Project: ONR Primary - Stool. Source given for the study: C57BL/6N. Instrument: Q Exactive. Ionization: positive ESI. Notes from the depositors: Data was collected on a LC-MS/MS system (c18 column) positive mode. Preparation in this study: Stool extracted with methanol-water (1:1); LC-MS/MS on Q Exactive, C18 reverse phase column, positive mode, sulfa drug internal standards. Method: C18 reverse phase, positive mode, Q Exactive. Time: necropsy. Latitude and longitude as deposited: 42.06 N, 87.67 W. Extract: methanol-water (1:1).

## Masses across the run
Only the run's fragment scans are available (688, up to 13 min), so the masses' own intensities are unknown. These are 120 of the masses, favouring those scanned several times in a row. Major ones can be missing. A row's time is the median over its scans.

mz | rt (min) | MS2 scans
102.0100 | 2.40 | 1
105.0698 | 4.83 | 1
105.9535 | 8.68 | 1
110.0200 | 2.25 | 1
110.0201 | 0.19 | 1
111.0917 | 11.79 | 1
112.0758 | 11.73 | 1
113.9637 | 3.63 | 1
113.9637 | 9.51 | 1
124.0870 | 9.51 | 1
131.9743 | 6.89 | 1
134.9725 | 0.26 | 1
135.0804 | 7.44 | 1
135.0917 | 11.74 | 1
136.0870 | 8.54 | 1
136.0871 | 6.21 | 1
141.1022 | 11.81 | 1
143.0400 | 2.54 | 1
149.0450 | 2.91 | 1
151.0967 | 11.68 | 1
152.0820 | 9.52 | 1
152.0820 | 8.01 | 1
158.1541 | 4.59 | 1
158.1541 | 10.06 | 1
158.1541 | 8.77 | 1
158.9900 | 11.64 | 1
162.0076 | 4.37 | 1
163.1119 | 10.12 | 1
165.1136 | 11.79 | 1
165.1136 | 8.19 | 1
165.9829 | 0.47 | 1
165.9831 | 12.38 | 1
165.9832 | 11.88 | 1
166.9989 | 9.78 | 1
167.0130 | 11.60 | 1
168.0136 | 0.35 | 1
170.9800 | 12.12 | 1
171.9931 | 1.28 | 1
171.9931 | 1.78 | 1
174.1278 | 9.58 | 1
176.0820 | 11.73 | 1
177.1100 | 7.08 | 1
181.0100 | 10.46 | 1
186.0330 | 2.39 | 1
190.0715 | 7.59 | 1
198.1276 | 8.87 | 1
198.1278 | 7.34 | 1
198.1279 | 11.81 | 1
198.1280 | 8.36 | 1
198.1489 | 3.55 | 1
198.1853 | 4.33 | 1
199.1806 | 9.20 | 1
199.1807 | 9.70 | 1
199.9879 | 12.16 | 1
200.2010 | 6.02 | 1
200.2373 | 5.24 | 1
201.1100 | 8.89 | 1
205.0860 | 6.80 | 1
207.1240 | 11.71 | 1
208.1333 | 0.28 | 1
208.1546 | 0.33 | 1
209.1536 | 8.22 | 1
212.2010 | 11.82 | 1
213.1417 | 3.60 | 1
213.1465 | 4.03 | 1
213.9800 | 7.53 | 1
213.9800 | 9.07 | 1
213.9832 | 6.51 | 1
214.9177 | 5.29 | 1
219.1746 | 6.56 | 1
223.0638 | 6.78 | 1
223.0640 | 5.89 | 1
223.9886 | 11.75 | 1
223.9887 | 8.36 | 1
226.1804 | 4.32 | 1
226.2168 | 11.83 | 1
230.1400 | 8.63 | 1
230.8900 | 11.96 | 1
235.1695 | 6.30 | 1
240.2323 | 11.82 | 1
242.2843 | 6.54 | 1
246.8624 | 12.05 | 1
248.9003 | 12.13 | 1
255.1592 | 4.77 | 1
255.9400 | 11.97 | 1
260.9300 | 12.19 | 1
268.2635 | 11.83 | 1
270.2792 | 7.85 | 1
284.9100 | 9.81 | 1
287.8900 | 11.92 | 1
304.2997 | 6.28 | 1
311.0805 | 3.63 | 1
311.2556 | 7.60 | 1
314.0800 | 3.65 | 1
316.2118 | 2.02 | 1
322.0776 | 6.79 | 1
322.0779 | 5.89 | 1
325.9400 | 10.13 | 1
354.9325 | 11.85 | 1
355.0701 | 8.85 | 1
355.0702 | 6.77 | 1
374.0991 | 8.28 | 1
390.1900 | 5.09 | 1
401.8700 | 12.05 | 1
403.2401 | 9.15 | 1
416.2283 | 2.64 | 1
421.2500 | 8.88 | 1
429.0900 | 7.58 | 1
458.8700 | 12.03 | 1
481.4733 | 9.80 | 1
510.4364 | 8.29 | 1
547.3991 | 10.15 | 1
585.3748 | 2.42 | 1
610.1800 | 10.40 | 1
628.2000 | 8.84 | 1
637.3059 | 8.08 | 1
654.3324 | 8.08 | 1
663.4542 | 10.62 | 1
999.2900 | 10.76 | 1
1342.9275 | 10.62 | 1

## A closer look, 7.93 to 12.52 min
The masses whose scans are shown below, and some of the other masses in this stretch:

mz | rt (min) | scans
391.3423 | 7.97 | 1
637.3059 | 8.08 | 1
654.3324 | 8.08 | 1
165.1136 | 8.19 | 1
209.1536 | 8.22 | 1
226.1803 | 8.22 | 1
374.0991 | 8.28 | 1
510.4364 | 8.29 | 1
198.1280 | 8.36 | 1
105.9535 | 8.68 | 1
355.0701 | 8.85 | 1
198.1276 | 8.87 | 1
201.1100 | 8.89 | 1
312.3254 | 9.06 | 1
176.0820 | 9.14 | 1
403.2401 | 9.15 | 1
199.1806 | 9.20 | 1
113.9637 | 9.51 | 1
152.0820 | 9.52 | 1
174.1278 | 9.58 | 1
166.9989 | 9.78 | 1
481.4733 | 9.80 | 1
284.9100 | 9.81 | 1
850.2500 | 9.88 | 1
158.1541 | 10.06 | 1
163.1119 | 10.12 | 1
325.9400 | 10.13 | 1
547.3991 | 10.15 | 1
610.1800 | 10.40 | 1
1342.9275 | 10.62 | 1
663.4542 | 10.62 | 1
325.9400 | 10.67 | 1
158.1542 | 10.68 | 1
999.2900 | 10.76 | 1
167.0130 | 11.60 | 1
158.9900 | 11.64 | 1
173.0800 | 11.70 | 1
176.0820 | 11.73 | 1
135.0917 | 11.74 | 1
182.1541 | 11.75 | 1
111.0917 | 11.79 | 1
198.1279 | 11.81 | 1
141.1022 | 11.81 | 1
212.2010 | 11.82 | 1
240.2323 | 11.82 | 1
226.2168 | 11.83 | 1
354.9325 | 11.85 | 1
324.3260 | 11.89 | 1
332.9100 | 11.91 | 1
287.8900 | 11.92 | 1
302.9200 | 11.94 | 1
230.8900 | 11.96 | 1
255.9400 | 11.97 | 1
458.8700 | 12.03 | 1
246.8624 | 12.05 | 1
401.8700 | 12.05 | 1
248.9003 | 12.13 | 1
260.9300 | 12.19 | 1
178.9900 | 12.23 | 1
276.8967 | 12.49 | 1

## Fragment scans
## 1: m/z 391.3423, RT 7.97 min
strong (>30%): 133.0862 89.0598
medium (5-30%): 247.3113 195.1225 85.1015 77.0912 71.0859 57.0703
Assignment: Tentatively 2-[2-[2-(2-tetradecoxyethoxy)ethoxy]ethoxy]ethanol, CCCCCCCCCCCCCCOCCOCCOCCOCCO or a related isomer (C22H46O5, [M+H]+). Likely class: Organooxygen compounds.
Peaks: 57.0703: C4H9+; 71.0859: C5H11+; 85.1015: C6H13+; 195.1225: C8H19O5+ (C14H28 lost)

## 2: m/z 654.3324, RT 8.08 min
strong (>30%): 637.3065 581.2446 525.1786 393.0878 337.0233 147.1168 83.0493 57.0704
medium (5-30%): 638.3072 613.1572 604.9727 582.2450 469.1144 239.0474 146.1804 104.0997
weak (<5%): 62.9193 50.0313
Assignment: [M+NH4]+ of C33H50O8P2; best candidate, uncertain: CC(C)(C)c1ccc(OP2(=O)OCC3(CO2)COP(=O)(Oc2ccc(C(C)(C)C)cc2C(C)(C)C)OC3)c(C(C)(C)C)c1.
Chance of each structure for C33H50O8P2 [M+NH4]+: CC(C)(C)c1ccc(OP2(=O)OCC3(CO2)COP(=O)(Oc2ccc(C(C)(C)C)cc2C(C)(C)C)OC3)c(C(C)(C)C)c1, p=64%; other, p=36%
Peaks: 57.0704: C4H9+; 83.0493: C5H7O+; 147.1168: C11H15+; 239.0474: C11H12O4P+; 337.0233: C11H15O8P2+; 393.0878: C15H23O8P2+; 525.1786: C25H35O8P2+ (C8H19N lost); 581.2446: C29H43O8P2+ (C4H11N lost); 637.3065: C33H51O8P2+ (NH3 lost)

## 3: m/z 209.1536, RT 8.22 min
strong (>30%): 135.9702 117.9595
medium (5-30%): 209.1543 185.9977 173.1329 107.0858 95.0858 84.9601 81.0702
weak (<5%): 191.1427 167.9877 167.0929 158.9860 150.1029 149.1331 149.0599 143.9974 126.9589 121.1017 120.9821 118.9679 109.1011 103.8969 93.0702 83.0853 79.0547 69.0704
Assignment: Ion formula probably C13H21O2+. Some main peaks are unassigned, so the spectrum may be mixed.

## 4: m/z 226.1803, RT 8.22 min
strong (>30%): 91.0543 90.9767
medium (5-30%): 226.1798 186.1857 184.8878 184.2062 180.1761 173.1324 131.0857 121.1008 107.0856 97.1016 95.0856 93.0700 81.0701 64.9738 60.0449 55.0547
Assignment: Ion formula probably C13H24NO2+.

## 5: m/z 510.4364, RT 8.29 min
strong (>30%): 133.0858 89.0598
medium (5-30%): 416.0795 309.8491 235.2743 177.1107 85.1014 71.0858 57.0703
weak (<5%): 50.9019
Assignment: Tentatively CCCCCCCCCCCCCCCOCCOCCOCCOCCOCCOCCO or a related isomer (C27H56O7, [M+NH4]+). Likely class: Organooxygen compounds.
Peaks: 57.0703: C4H9+; 71.0858: C5H11+; 85.1014: C6H13+

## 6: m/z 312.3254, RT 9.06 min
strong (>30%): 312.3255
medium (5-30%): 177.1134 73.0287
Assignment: Ion formula probably C20H42NO+. This scan alone may not settle the call.

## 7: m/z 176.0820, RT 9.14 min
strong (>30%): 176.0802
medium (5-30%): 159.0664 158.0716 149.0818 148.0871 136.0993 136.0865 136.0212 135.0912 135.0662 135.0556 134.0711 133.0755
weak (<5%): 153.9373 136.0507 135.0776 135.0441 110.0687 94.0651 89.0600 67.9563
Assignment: Mass differences fit H2O to 158.0716, CO to 148.0871, C2H2O to 134.0711, HNCO to 133.0755.

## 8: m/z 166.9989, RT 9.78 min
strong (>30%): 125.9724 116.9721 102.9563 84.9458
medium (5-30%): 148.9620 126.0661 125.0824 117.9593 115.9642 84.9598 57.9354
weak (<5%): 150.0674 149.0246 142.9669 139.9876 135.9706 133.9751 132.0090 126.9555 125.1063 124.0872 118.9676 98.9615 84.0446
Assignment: Likely inorganic or metal-containing ion.

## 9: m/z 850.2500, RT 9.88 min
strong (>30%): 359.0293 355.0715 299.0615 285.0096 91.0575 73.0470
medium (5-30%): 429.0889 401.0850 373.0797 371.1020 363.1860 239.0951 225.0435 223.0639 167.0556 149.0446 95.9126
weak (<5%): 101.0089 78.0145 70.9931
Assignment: Likely siloxane background ion.

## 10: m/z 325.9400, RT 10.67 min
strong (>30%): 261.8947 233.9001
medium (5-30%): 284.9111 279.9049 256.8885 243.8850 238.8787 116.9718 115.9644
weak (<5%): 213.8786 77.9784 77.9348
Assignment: Likely inorganic or metal-containing ion.

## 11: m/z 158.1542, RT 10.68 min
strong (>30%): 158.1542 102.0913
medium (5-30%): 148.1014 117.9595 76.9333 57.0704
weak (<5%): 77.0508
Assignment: Likely formula C9H19NO ([M+H]+, ion C9H20NO+).
Peaks: 57.0704: C4H9+ (C5H11NO lost); 102.0913: C5H12NO+ (C4H8 lost); 158.1542: C9H20NO+ (precursor)

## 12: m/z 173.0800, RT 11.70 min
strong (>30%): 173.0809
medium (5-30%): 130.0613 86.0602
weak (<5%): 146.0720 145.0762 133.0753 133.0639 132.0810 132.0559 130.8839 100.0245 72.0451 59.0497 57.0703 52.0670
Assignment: Ion formula probably C7H10N4Na+. Another ion of the same compound would help confirm this.

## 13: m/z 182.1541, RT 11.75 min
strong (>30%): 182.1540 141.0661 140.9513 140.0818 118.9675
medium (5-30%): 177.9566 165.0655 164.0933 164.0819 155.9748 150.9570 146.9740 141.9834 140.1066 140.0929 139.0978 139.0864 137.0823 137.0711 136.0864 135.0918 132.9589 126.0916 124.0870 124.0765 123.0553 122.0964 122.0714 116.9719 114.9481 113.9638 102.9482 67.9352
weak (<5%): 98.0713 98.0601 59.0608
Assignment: Ion formula probably C11H20NO+. Another ion of the same compound would help confirm this. Some main peaks are unassigned, so the spectrum may be mixed.

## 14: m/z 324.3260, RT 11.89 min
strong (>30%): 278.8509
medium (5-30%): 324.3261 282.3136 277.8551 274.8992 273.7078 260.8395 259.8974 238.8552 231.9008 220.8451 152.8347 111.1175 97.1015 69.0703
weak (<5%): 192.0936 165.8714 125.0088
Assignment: No annotation.

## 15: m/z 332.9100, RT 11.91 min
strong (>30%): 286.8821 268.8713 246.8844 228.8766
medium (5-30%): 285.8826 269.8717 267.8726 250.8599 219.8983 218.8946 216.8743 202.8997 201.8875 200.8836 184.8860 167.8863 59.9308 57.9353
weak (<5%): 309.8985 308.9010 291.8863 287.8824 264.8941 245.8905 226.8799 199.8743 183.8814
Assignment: Likely inorganic or metal-containing ion.

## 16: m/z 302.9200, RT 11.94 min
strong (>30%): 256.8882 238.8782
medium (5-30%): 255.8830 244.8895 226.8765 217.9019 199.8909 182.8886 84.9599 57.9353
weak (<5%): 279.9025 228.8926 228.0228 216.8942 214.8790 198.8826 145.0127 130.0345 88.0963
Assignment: Likely inorganic or metal-containing ion.

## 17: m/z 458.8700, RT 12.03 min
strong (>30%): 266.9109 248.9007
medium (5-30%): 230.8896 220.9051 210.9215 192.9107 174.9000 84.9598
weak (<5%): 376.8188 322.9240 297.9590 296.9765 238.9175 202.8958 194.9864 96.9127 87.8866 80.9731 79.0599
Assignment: Likely inorganic or metal-containing ion.

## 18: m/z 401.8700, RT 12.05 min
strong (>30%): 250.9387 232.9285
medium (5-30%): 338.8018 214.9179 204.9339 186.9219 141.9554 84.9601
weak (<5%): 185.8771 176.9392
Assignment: Likely inorganic or metal-containing ion.

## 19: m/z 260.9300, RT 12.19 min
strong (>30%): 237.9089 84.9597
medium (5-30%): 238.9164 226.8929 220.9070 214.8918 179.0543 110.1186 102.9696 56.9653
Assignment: Likely inorganic or metal-containing ion.

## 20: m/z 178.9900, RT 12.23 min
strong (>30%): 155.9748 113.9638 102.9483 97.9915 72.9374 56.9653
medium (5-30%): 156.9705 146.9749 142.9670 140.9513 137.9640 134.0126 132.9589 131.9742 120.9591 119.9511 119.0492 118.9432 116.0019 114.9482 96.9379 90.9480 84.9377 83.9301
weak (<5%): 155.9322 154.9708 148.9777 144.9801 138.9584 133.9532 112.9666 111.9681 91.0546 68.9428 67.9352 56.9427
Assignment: Likely inorganic or metal-containing ion.

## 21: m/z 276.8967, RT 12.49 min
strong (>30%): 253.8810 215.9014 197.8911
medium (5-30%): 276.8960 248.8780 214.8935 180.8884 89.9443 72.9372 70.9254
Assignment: Likely inorganic or metal-containing ion.

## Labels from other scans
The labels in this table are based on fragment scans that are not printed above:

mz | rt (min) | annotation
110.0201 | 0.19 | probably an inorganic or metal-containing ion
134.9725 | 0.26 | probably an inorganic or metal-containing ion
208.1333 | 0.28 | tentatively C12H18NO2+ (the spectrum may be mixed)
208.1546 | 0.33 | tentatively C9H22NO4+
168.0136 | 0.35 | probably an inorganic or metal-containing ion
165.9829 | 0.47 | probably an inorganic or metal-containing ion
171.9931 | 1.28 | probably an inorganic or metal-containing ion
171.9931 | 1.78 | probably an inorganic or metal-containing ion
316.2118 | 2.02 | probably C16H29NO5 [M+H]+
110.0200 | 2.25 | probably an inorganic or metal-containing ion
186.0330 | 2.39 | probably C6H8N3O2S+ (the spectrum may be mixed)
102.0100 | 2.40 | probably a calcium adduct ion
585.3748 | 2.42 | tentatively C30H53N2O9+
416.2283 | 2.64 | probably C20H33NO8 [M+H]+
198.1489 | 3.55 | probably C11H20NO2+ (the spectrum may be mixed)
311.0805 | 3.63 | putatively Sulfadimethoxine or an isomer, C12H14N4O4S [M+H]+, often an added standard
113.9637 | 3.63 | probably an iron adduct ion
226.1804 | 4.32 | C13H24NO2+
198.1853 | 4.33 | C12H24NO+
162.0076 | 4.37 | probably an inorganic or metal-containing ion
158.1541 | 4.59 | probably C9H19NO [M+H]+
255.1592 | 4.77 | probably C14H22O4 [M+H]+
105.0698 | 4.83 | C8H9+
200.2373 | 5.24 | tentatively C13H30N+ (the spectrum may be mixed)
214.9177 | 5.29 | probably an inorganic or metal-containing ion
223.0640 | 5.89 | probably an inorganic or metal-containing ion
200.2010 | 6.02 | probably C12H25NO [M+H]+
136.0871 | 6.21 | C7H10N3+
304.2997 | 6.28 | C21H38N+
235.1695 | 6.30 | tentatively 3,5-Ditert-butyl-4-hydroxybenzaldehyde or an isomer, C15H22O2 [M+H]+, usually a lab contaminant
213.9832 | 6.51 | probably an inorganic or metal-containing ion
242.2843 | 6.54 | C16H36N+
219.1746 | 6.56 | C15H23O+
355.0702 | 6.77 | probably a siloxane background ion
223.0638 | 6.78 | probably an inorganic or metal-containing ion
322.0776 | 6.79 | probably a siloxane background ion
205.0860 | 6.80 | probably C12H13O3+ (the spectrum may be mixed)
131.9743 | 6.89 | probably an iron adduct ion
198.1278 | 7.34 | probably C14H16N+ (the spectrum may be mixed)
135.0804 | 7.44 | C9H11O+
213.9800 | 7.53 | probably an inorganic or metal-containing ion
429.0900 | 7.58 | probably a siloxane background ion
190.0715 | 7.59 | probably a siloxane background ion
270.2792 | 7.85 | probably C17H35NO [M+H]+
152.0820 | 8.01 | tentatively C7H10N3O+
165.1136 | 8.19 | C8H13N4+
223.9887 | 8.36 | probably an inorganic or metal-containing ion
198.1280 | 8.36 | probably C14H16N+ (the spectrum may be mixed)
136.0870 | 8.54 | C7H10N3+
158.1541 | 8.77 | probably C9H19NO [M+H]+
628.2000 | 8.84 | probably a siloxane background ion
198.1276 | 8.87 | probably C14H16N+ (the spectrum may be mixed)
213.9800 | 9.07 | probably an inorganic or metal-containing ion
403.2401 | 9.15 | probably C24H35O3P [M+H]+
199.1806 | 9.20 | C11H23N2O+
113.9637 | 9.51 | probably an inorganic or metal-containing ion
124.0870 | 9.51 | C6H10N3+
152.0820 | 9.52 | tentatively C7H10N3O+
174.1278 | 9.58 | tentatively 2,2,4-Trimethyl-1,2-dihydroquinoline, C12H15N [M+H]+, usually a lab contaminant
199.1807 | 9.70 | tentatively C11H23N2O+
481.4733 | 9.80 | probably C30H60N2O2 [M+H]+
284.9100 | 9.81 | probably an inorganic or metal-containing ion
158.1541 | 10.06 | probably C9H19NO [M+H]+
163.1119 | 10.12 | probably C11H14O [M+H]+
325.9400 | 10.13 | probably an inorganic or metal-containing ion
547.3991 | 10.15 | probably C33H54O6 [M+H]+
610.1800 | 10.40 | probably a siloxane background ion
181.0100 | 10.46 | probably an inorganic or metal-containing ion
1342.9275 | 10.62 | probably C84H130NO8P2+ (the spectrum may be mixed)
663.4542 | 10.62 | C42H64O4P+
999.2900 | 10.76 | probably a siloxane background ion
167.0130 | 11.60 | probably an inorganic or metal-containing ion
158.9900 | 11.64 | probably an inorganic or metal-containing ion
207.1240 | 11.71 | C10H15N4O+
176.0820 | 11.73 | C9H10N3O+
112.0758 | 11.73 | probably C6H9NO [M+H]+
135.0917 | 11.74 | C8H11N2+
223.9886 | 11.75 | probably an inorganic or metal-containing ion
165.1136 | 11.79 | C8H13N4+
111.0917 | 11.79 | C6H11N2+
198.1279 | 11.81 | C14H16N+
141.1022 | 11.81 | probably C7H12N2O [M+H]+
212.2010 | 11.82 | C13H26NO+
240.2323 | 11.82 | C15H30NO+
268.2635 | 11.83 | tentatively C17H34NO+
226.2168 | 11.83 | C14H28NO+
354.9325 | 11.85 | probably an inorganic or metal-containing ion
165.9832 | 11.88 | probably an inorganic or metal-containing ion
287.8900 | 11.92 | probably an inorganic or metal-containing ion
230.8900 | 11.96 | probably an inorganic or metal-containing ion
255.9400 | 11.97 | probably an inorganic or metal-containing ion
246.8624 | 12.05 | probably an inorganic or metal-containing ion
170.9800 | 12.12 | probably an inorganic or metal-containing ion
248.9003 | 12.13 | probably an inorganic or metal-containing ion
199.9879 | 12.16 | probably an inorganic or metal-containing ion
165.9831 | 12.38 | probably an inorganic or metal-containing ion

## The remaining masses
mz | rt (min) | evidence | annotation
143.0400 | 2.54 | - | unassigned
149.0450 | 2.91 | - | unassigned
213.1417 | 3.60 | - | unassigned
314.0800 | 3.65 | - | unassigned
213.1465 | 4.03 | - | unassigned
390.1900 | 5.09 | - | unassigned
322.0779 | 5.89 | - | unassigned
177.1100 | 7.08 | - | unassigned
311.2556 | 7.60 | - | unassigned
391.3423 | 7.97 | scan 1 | tentatively 2-[2-[2-(2-tetradecoxyethoxy)ethoxy]ethoxy]ethanol or an isomer, C22H46O5 [M+H]+, usually a lab contaminant
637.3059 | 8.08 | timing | probably [M+H]+ of the molecule that gives 654.3324 (C33H50O8P2), usually a lab contaminant
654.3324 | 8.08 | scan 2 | tentatively CC(C)(C)c1ccc(OP2(=O)OCC3(CO2)COP(=O)(Oc2ccc(C(C)(C)C)cc2C(C)(C)C)OC3)c(C(C)(C)C)c1, C33H50O8P2 [M+NH4]+, usually a lab contaminant
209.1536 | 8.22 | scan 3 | tentatively C13H21O2+ (the spectrum may be mixed)
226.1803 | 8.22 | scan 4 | tentatively C13H24NO2+
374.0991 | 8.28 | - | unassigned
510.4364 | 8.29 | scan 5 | tentatively CCCCCCCCCCCCCCCOCCOCCOCCOCCOCCOCCO or an isomer, C27H56O7 [M+NH4]+, usually a lab contaminant
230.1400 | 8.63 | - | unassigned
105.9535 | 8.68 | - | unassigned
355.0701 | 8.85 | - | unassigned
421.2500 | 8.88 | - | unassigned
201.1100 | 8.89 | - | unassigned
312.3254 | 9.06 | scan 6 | tentatively C20H42NO+
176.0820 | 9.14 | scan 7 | unassigned
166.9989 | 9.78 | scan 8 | probably an inorganic or metal-containing ion
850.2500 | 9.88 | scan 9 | probably a siloxane background ion
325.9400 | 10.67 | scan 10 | probably an inorganic or metal-containing ion
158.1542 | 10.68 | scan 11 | probably C9H19NO [M+H]+
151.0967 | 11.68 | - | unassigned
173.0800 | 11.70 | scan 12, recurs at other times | tentatively C7H10N4Na+ (perhaps background, or a peak's tail)
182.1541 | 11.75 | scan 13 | tentatively C11H20NO+ (the spectrum may be mixed)
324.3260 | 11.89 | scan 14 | unassigned
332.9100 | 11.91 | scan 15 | probably an inorganic or metal-containing ion
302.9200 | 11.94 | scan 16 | probably an inorganic or metal-containing ion
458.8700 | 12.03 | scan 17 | probably an inorganic or metal-containing ion
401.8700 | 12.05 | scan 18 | probably an inorganic or metal-containing ion
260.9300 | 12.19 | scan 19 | probably an inorganic or metal-containing ion
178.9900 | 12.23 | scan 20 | probably an inorganic or metal-containing ion
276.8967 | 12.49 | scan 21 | probably an inorganic or metal-containing ion

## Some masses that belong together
- At 8.08 min, 2 masses probably come from one molecule, tentatively CC(C)(C)c1ccc(OP2(=O)OCC3(CO2)COP(=O)(Oc2ccc(C(C)(C)C)cc2C(C)(C)C)OC3)c(C(C)(C)C)c1 (C33H50O8P2), usually a lab contaminant: 654.3324 [M+NH4]+ and 637.3059 [M+H]+.